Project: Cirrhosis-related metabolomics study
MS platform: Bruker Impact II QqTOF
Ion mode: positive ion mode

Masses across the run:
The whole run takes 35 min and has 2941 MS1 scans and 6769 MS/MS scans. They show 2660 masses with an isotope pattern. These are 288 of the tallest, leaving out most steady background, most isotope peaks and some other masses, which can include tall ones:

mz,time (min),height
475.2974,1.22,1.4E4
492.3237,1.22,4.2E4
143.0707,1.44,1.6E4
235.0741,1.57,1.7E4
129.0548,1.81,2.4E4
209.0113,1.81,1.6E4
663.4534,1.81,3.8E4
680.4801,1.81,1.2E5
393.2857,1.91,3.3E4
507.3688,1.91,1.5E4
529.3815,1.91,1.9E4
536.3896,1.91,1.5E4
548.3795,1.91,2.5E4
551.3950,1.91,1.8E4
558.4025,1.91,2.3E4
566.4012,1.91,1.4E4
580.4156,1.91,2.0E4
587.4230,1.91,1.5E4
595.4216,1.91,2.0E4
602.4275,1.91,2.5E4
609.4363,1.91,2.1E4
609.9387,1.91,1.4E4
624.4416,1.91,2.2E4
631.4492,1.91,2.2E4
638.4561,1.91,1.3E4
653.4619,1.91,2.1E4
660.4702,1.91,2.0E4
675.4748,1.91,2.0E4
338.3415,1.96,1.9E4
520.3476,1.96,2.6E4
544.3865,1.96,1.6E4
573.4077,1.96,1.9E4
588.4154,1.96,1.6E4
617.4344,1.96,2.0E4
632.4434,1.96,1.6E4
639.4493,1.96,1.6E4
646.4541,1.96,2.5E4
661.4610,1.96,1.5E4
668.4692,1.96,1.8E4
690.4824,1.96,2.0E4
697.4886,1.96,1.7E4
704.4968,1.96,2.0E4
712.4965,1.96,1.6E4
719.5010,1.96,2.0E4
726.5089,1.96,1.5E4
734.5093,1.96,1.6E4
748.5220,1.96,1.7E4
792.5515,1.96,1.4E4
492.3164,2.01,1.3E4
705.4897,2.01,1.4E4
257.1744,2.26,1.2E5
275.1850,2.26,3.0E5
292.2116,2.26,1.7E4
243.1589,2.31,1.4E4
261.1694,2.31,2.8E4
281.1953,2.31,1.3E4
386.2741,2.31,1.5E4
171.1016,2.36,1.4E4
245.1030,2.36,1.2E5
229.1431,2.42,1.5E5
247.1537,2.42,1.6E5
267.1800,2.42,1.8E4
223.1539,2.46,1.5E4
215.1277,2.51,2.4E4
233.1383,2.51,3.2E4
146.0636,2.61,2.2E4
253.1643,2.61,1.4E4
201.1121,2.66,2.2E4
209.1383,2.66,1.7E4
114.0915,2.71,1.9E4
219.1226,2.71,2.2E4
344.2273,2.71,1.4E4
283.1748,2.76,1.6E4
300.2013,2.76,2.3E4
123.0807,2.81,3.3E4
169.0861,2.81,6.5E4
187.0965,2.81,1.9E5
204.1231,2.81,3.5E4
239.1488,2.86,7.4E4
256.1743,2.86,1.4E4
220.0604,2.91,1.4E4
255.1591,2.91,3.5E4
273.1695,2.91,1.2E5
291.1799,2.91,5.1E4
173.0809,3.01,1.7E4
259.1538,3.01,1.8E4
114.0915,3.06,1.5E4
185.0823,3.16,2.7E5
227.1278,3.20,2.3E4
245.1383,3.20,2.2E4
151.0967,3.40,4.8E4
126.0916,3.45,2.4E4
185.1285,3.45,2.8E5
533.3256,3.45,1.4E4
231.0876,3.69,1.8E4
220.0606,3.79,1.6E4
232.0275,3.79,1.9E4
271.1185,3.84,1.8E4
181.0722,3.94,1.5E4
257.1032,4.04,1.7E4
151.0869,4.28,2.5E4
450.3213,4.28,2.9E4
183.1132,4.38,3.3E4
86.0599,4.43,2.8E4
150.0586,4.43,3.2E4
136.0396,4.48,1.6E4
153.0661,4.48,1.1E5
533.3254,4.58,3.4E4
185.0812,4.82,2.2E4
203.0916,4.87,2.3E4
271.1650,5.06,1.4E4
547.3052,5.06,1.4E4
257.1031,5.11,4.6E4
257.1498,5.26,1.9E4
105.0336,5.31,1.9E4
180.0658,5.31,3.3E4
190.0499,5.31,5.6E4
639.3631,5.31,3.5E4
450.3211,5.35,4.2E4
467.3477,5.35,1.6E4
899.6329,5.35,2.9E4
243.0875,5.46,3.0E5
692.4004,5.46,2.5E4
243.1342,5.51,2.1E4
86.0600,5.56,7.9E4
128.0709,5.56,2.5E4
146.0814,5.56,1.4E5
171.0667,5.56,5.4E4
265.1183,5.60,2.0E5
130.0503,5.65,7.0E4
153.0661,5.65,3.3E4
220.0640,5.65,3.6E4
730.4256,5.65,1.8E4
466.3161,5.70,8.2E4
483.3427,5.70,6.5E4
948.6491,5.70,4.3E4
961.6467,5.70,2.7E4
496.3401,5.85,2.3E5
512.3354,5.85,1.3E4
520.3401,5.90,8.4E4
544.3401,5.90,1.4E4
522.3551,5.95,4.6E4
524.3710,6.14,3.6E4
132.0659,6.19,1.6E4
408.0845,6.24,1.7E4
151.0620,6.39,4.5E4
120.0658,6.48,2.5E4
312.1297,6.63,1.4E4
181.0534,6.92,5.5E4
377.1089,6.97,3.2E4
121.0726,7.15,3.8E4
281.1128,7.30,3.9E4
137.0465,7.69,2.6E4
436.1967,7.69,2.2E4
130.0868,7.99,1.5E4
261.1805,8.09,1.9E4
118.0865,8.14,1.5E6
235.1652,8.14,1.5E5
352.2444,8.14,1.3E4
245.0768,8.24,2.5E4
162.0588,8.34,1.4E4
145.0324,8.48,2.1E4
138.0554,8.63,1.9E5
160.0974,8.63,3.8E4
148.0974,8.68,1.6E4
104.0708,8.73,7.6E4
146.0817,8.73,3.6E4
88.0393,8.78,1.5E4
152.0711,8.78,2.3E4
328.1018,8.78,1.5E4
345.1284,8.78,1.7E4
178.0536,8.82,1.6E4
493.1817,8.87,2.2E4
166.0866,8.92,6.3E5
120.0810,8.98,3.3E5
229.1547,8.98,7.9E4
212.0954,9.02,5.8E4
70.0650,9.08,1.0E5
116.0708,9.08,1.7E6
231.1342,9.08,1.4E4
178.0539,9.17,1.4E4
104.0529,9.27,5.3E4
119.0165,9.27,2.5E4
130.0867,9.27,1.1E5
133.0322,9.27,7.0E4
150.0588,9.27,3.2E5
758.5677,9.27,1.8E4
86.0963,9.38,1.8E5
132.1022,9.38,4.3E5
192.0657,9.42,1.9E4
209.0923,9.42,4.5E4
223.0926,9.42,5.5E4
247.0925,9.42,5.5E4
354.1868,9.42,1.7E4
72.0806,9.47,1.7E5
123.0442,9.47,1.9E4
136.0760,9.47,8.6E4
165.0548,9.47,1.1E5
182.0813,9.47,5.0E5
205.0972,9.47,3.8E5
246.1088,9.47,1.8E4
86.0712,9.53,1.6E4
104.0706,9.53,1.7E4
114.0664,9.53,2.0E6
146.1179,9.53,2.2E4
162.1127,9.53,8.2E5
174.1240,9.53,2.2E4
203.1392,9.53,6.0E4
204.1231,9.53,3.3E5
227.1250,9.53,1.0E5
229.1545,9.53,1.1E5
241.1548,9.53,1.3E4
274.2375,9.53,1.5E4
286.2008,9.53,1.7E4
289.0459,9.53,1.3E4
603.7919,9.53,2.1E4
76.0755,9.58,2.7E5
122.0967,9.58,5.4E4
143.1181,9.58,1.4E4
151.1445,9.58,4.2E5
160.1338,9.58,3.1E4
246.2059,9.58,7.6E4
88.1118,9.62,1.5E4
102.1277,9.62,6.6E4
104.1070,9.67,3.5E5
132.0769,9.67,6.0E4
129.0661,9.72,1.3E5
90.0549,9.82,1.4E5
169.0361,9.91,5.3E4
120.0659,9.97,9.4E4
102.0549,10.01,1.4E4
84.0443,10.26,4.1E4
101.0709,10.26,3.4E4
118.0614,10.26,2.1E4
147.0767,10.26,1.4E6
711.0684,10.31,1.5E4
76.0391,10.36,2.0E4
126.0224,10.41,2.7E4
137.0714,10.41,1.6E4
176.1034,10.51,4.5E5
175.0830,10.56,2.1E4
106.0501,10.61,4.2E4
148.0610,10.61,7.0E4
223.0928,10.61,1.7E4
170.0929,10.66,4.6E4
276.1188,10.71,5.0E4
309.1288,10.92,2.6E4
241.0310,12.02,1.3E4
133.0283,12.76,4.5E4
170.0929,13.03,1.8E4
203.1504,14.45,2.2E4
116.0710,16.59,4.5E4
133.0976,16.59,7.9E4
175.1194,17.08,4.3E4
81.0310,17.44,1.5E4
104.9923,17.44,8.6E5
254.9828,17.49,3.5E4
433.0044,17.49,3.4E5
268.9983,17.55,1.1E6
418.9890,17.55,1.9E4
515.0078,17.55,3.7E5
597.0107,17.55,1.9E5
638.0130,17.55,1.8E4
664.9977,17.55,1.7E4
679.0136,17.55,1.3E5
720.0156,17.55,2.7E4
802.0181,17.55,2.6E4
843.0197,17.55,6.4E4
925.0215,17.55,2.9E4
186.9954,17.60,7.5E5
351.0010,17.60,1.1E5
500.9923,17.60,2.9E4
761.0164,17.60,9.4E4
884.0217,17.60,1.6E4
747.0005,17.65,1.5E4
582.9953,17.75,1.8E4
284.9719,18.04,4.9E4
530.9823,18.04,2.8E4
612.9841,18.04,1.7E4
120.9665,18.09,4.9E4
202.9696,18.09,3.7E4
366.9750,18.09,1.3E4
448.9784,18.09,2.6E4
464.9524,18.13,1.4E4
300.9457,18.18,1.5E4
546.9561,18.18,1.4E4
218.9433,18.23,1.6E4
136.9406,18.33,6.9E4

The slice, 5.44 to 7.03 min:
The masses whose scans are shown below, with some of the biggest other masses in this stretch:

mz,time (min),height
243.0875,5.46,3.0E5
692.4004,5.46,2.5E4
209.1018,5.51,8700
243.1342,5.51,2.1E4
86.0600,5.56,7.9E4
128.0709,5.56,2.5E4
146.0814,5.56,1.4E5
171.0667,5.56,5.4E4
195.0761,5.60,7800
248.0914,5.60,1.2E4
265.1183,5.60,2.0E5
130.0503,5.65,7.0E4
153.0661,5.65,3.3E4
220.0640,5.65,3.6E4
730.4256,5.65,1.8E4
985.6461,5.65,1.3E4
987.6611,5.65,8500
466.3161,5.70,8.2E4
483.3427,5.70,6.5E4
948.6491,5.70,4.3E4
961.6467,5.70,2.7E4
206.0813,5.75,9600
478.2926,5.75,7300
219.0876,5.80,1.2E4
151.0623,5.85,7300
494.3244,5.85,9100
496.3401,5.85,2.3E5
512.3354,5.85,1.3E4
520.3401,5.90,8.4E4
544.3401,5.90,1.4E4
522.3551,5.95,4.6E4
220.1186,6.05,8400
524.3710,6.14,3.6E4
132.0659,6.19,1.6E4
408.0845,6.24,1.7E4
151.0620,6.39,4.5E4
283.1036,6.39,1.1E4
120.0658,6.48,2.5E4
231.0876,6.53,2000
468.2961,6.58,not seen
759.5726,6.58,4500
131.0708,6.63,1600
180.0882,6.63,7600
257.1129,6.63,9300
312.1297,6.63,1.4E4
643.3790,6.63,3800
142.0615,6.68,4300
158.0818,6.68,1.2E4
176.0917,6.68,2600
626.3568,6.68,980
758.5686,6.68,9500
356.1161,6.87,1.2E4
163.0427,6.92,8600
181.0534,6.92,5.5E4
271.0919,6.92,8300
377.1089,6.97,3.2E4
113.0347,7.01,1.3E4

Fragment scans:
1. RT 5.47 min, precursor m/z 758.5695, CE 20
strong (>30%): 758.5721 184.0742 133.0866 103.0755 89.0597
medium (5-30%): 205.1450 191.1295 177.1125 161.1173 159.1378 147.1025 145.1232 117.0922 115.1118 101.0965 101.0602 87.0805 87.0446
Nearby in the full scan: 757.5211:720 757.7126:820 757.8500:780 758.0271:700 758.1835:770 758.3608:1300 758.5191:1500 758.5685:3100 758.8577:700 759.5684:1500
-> Likely the lipid PC 34:2 (C42H80NO8P, [M+H]+). This scan alone may not settle the call. The spectrum may be mixed.
Assigned peaks:
  87.0446: C4H7O2+
  87.0805: C5H11O+
  101.0602: C5H9O2+
  101.0965: C6H13O+
  103.0755: C5H11O2+
  115.1118: C7H15O+
  117.0922: C6H13O2+
  145.1232: C8H17O2+
  147.1025: C7H15O3+
  159.1378: C9H19O2+
  161.1173: C8H17O3+
  191.1295: C9H19O4+
  205.1450: C10H21O4+
  758.5721: C42H81NO8P+ (precursor)

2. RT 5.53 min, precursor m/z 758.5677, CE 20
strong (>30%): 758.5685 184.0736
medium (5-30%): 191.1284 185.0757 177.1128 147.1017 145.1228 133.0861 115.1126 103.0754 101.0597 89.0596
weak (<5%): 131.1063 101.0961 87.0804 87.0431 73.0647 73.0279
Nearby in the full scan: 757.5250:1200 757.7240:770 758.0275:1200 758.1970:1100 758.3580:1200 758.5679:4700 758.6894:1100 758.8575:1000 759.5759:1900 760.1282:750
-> Likely formula C42H80NO8P ([M+H]+, ion C42H81NO8P+).
Assigned peaks:
  73.0279: C3H5O2+
  73.0647: C4H9O+
  87.0431: C4H7O2+
  87.0804: C5H11O+
  101.0597: C5H9O2+
  101.0961: C6H13O+
  103.0754: C5H11O2+
  115.1126: C7H15O+
  131.1063: C7H15O2+
  145.1228: C8H17O2+
  147.1017: C7H15O3+
  184.0736: C5H15NO4P+
  191.1284: C9H19O4+
  758.5685: C42H81NO8P+ (precursor)

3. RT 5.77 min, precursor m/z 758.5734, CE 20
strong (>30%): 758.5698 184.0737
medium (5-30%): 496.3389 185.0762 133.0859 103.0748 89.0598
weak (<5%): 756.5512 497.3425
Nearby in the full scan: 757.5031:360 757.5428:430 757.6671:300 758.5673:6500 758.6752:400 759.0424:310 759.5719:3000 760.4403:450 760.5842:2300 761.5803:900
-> phosphatidylcholine; PC 34:2; C42H80NO8P; [M+H]+.
Assigned peaks:
  103.0748: C5H11O2+
  184.0737: C5H15NO4P+
  496.3389: C24H51NO7P+
  758.5698: C42H81NO8P+ (precursor)

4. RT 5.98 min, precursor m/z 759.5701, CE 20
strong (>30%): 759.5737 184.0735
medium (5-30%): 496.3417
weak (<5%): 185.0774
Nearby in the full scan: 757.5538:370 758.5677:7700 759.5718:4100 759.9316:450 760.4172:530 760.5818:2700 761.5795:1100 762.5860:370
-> Likely the lipid PC 34:2 (C42H80NO8P, [M+H]+). What was isolated is the M+1 isotope of that ion.

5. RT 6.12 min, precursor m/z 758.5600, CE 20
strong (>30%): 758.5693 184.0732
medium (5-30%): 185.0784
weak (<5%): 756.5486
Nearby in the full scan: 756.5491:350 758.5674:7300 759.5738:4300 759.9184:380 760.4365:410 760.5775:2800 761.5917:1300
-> Likely the lipid PC 34:2 (C42H80NO8P, [M+H]+). This scan alone may not settle the call.
Assigned peaks:
  184.0732: C5H15NO4P+
  758.5693: C42H81NO8P+ (precursor)

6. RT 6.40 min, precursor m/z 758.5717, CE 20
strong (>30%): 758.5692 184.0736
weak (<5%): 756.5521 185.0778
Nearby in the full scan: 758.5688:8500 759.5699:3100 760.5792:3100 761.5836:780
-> Lipid PC 34:2 (C42H80NO8P, [M+H]+); chains and positions are not fixed.
Assigned peaks:
  184.0736: C5H15NO4P+
  758.5692: C42H81NO8P+ (precursor)

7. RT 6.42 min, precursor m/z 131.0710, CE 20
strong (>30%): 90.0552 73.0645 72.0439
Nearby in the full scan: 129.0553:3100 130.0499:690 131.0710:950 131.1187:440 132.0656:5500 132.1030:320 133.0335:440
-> Best ion formula, uncertain: C6H11O3+. Much of the strong signal is not assigned to this ion.

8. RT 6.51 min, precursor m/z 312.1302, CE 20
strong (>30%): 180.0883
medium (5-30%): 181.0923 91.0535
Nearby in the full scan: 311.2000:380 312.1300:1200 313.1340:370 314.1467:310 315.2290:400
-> [M+H]+ of C12H17N5O5; a weak lead is N2,N2-Dimethylguanosine, CN(C)c1nc2c(ncn2C2OC(CO)C(O)C2O)c(=O)[nH]1 or something close to it. Class: Purine nucleosides.
Assigned peaks:
  91.0535: C7H7+
  180.0883: C7H10N5O+
Candidates for C12H17N5O5 [M+H]+, with the chance of each:
  N2,N2-Dimethylguanosine, CN(C)c1nc2c(ncn2C2OC(CO)C(O)C2O)c(=O)[nH]1: 0.28
  CCNc1nc2c(=O)[nH]cnc2n1C1OC(CO)C(O)C1O: 0.04
  none of these: 0.68

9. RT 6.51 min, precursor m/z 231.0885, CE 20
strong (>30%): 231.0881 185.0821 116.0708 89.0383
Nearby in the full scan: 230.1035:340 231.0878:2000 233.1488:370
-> Likely formula C11H10N4O2 ([M+H]+, ion C11H11N4O2+).
Assigned peaks:
  89.0383: C7H5+
  185.0821: C10H9N4+ loss of CH2O2
  231.0881: C11H11N4O2+ (precursor)
Candidates for C11H10N4O2 [M+H]+, with the chance of each:
  Hydralazine pyruvate hydrazone, CC(=NNc1nncc2ccccc12)C(=O)O: 0.43
  none of these: 0.57

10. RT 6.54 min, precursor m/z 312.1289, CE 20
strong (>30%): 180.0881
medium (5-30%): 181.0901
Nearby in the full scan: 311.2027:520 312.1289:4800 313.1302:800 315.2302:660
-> [M+H]+ of C12H17N5O5; a weak lead is N2,N2-Dimethylguanosine, CN(C)c1nc2c(ncn2C2OC(CO)C(O)C2O)c(=O)[nH]1 or something close to it.
Assigned peaks:
  180.0881: C7H10N5O+
Candidates for C12H17N5O5 [M+H]+, with the chance of each:
  N2,N2-Dimethylguanosine, CN(C)c1nc2c(ncn2C2OC(CO)C(O)C2O)c(=O)[nH]1: 0.28
  CCNc1nc2c(=O)[nH]cnc2n1C1OC(CO)C(O)C1O: 0.04
  none of these: 0.68

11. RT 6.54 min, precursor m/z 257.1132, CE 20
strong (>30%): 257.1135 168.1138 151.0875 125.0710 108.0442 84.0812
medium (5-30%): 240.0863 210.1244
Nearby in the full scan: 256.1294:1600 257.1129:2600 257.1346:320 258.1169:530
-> Likely formula C11H16N2O5 ([M+H]+, ion C11H17N2O5+).
Assigned peaks:
  84.0812: C5H10N+
  108.0442: C6H6NO+
  125.0710: C6H9N2O+
  151.0875: C8H11N2O+
  240.0863: C11H14NO5+ loss of NH3
  257.1135: C11H17N2O5+ (precursor)
Candidates for C11H16N2O5 [M+H]+, with the chance of each:
  1-(beta-Ribofuranosyl)-1,4-dihydronicotinamide, NC(=O)C1=CN(C2OC(CO)C(O)C2O)C=CC1: 0.47
  O=C(NC1OC(CO)C(O)C1O)C1C=CC=NC1: 0.03
  none of these: 0.50

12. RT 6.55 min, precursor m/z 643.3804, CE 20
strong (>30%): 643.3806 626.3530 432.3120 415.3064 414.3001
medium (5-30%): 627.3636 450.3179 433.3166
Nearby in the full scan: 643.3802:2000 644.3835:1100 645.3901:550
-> Likely formula C32H51NO11 ([M+NH4]+, ion C32H55N2O11+).
Assigned peaks:
  414.3001: C26H40NO3+
  432.3120: C26H42NO4+
  450.3179: C26H44NO5+
  626.3530: C32H52NO11+ loss of NH3
  643.3806: C32H55N2O11+ (precursor)
Candidates for C32H51NO11 [M+NH4]+, with the chance of each:
  Glycochenodeoxycholic acid 3-glucuronide, CC(CCC(=O)NCC(=O)O)C1CCC2C3C(O)CC4CC(OC5OC(C(=O)O)C(O)C(O)C5O)CCC4(C)C3CCC12C: 0.50
  CC(CCC(=O)NCC(=O)O)C1CCC2C3CCC4CC(OC5OC(C(=O)O)C(O)C(O)C5O)CCC4(C)C3CC(O)C12C (in silico): 0.03
  none of these: 0.47

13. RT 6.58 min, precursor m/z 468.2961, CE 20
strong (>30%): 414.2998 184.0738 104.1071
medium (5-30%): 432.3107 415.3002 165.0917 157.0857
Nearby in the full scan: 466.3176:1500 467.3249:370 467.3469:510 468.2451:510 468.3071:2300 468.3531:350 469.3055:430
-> Low-mass fragments fit 104.1071 C5H14NO+. Often a marker: 104.1071 (choline); isomers are possible. Formula candidates: C25H42NO7+ 0.26.

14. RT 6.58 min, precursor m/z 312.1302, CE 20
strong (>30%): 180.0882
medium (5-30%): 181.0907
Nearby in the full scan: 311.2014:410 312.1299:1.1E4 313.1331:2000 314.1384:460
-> [M+H]+ of C12H17N5O5; a weak lead is N2,N2-Dimethylguanosine, CN(C)c1nc2c(ncn2C2OC(CO)C(O)C2O)c(=O)[nH]1 or something close to it.
Assigned peaks:
  180.0882: C7H10N5O+
Candidates for C12H17N5O5 [M+H]+, with the chance of each:
  N2,N2-Dimethylguanosine, CN(C)c1nc2c(ncn2C2OC(CO)C(O)C2O)c(=O)[nH]1: 0.28
  CCNc1nc2c(=O)[nH]cnc2n1C1OC(CO)C(O)C1O: 0.04
  none of these: 0.68

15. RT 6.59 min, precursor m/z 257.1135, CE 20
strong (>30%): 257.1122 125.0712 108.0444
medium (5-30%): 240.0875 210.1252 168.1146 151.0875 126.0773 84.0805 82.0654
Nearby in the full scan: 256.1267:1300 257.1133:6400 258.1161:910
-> Likely formula C11H16N2O5 ([M+H]+, ion C11H17N2O5+).
Assigned peaks:
  82.0654: C5H8N+
  84.0805: C5H10N+
  108.0444: C6H6NO+
  125.0712: C6H9N2O+
  151.0875: C8H11N2O+
  240.0875: C11H14NO5+ loss of NH3
  257.1122: C11H17N2O5+ (precursor)
Candidates for C11H16N2O5 [M+H]+, with the chance of each:
  1-(beta-Ribofuranosyl)-1,4-dihydronicotinamide, NC(=O)C1=CN(C2OC(CO)C(O)C2O)C=CC1: 0.47
  O=C(NC1OC(CO)C(O)C1O)C1C=CC=NC1: 0.03
  none of these: 0.50

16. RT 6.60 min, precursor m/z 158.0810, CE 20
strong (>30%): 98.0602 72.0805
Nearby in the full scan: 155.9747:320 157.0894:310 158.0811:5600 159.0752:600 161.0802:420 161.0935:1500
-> Likely formula C7H11NO3 ([M+H]+, ion C7H12NO3+).
Assigned peaks:
  72.0805: C4H10N+ loss of C3H2O3
  98.0602: C5H8NO+ loss of C2H4O2

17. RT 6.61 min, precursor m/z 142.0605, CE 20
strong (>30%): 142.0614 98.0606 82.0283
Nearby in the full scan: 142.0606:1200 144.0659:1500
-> Likely formula C5H7N3O2 ([M+H]+, ion C5H8N3O2+). This scan alone may not settle the call.
Assigned peaks:
  82.0283: C4H4NO+ loss of CH4N2O
  142.0614: C5H8N3O2+ (precursor)
Candidates for C5H7N3O2 [M+H]+, with the chance of each:
  6-Amino-1-methyluracil, Cn1c(N)cc(=O)[nH]c1=O: 0.09
  6-methylimino-1H-pyrimidine-2,5-diol, CN=c1[nH]c(O)ncc1O: 0.07
  6-(aminomethyl)-1H-pyrimidine-2,4-dione, NCc1cc(=O)[nH]c(=O)[nH]1: 0.03
  none of these: 0.81

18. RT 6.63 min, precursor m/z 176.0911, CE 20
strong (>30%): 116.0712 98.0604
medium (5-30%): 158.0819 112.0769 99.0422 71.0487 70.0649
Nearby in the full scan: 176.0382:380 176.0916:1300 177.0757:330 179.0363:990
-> Likely formula C7H13NO4 ([M+H]+, ion C7H14NO4+). Class: Carboxylic acids and derivatives.
Assigned peaks:
  70.0649: C4H8N+
  71.0487: C4H7O+
  98.0604: C5H8NO+ loss of C2H6O3
  112.0769: C6H10NO+ loss of CH2O2 + H2O
  116.0712: C5H10NO2+ loss of C2H4O2
  158.0819: C7H12NO3+ loss of H2O

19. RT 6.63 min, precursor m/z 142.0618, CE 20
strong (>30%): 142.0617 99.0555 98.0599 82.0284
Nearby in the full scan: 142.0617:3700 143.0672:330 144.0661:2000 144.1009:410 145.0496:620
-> Likely formula C5H7N3O2 ([M+H]+, ion C5H8N3O2+).
Assigned peaks:
  82.0284: C4H4NO+ loss of CH4N2O
  99.0555: C4H7N2O+ loss of HNCO
  142.0617: C5H8N3O2+ (precursor)
Candidates for C5H7N3O2 [M+H]+, with the chance of each:
  6-Amino-1-methyluracil, Cn1c(N)cc(=O)[nH]c1=O: 0.12
  6-methylimino-1H-pyrimidine-2,5-diol, CN=c1[nH]c(O)ncc1O: 0.08
  6-(aminomethyl)-1H-pyrimidine-2,4-dione, NCc1cc(=O)[nH]c(=O)[nH]1: 0.03
  none of these: 0.77

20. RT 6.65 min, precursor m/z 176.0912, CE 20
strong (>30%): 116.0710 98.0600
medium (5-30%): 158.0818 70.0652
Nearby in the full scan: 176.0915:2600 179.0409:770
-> Likely formula C7H13NO4 ([M+H]+, ion C7H14NO4+).
Assigned peaks:
  70.0652: C4H8N+
  98.0600: C5H8NO+ loss of C2H6O3
  116.0710: C5H10NO2+ loss of C2H4O2
  158.0818: C7H12NO3+ loss of H2O

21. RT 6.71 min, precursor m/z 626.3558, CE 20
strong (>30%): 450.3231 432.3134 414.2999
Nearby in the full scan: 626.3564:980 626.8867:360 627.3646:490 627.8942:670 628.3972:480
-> Comes out with scan 12, and the two masses fit one molecule, C32H51NO11, as [M+NH4]+ there and [M+H]+ here. [M+H]+ of C32H51NO11; a weak lead is Glycochenodeoxycholic acid 3-glucuronide, CC(CCC(=O)NCC(=O)O)C1CCC2C3C(O)CC4CC(OC5OC(C(=O)O)C(O)C(O)C5O)CCC4(C)C3CCC12C or something close to it.
Assigned peaks:
  414.2999: C26H40NO3+
  432.3134: C26H42NO4+
  450.3231: C26H44NO5+
Candidates for C32H51NO11 [M+H]+, with the chance of each:
  Glycochenodeoxycholic acid 3-glucuronide, CC(CCC(=O)NCC(=O)O)C1CCC2C3C(O)CC4CC(OC5OC(C(=O)O)C(O)C(O)C5O)CCC4(C)C3CCC12C: 0.36
  CC(CCC(=O)NCC(=O)O)C1CCC2C3CCC4CC(OC5OC(C(=O)O)C(O)C(O)C5O)CCC4(C)C3CC(O)C12C (in silico): 0.05
  none of these: 0.59

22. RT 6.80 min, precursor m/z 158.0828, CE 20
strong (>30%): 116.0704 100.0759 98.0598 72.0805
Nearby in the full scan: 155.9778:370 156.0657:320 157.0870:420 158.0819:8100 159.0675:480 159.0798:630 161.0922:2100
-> Elutes with scan 18, and the two masses fit one molecule, C7H13NO4, as [M+H]+ there and [M+H-H2O]+ here. So this ion is probably C7H12NO3+.
Assigned peaks:
  72.0805: C4H10N+ loss of C3H2O3
  98.0598: C5H8NO+ loss of C2H4O2
  100.0759: C5H10NO+ loss of C2H2O2
  116.0704: C5H10NO2+ loss of C2H2O
Candidates for C7H11NO3 [M+H]+, with the chance of each:
  1-acetylpyrrolidine-3-carboxylic acid, CC(=O)N1CCC(C(=O)O)C1: 0.30
  N-acetylproline, CC(=O)N1CCCC1C(=O)O: 0.06
  acetyl 3-iminopentanoate, CCC(=N)CC(=O)OC(C)=O: 0.03
  none of these: 0.61

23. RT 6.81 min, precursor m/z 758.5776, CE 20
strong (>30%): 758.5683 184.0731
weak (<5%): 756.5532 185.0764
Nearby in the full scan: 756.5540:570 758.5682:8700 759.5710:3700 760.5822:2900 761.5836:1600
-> Lipid PC 34:2 (C42H80NO8P, [M+H]+); chains and positions are not fixed.
Assigned peaks:
  184.0731: C5H15NO4P+
  758.5683: C42H81NO8P+ (precursor)

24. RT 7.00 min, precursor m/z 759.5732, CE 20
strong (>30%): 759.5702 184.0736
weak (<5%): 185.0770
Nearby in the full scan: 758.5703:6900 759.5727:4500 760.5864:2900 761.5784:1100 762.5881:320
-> Tentatively the lipid PC 34:2 (C42H80NO8P, [M+H]+). What was isolated is the M+1 isotope of that ion.

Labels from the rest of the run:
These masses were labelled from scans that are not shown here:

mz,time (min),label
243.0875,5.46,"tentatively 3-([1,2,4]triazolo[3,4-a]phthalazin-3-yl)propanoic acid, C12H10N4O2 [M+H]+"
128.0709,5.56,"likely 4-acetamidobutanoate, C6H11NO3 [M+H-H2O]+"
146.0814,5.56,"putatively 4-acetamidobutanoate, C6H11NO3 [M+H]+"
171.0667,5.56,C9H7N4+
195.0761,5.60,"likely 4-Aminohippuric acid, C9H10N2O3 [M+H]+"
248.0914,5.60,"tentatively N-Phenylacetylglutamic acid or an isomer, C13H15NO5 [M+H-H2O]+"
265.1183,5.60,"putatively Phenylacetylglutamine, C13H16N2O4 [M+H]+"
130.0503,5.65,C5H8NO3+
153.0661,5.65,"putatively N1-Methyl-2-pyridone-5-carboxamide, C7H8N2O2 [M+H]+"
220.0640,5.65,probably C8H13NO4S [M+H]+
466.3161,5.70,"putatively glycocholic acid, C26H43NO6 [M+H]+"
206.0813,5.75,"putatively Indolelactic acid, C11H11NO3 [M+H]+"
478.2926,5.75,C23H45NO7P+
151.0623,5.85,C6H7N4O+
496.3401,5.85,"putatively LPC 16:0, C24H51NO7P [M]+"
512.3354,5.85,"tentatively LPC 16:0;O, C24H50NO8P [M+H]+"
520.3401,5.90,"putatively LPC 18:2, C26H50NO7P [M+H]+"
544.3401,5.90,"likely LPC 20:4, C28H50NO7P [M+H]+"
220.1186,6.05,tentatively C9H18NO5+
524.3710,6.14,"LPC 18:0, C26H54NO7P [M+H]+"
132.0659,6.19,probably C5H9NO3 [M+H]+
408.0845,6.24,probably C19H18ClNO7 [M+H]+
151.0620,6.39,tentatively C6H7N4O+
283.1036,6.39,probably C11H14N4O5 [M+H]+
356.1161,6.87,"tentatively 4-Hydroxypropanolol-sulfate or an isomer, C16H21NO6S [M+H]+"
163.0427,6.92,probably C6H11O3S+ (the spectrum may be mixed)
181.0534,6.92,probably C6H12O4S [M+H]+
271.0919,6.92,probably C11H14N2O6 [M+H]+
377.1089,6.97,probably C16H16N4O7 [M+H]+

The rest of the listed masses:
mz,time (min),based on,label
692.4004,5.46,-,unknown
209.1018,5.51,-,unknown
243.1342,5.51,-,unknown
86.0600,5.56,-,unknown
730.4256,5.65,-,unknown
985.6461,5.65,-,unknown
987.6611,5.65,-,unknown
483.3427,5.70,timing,probably [M+NH4]+ of the molecule that gives 466.3161 (putatively glycocholic acid)
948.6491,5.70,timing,probably [2M+NH4]+ of the molecule that gives 466.3161 (putatively glycocholic acid)
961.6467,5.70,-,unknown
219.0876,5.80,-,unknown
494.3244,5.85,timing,probably [M+H-H2O]+ of the molecule that gives 512.3354 (tentatively LPC 16:0;O)
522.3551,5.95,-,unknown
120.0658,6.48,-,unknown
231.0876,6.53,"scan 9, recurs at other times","probably C11H10N4O2 [M+H]+ (perhaps background, or a peak's tail)"
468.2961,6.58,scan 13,unknown
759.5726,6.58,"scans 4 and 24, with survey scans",probably an isotope peak of 758.5686
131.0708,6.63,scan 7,tentatively C6H11O3+ (the spectrum may be mixed)
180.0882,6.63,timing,"probably an in-source fragment of the molecule that gives 312.1297 (tentatively N2,N2-Dimethylguanosine or an isomer)"
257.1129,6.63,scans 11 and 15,probably C11H16N2O5 [M+H]+
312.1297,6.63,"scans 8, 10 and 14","tentatively N2,N2-Dimethylguanosine or an isomer, C12H17N5O5 [M+H]+"
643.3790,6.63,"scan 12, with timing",probably [M+NH4]+ of the molecule that gives 626.3568 (tentatively Glycochenodeoxycholic acid 3-glucuronide or an isomer)
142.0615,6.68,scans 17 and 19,probably C5H7N3O2 [M+H]+
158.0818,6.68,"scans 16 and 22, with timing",probably [M+H-H2O]+ of the molecule that gives 176.0917 (C7H13NO4)
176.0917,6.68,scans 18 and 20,probably C7H13NO4 [M+H]+
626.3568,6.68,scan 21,"tentatively Glycochenodeoxycholic acid 3-glucuronide or an isomer, C32H51NO11 [M+H]+"
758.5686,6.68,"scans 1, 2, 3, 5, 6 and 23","likely PC 34:2, C42H80NO8P [M+H]+ (the spectrum may be mixed)"
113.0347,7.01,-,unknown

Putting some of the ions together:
- At 5.70 min, 3 masses probably come from one molecule, putatively glycocholic acid (C26H43NO6): 466.3161 [M+H]+, 483.3427 [M+NH4]+ and 948.6491 [2M+NH4]+.
- At 5.85 min, 2 masses probably come from one molecule, tentatively LPC 16:0;O (C24H50NO8P): 512.3354 [M+H]+ and 494.3244 [M+H-H2O]+.
- At 6.63 min, 2 masses probably come from one molecule, tentatively N2,N2-Dimethylguanosine or an isomer (C12H17N5O5): 312.1297 [M+H]+ and 180.0882 fragment.
- At 6.68 min, 2 masses probably come from one molecule, tentatively Glycochenodeoxycholic acid 3-glucuronide or an isomer (C32H51NO11): 626.3568 [M+H]+ and 643.3790 [M+NH4]+.
- At 6.68 min, 2 masses probably come from one molecule, C7H13NO4: 176.0917 [M+H]+ and 158.0818 [M+H-H2O]+.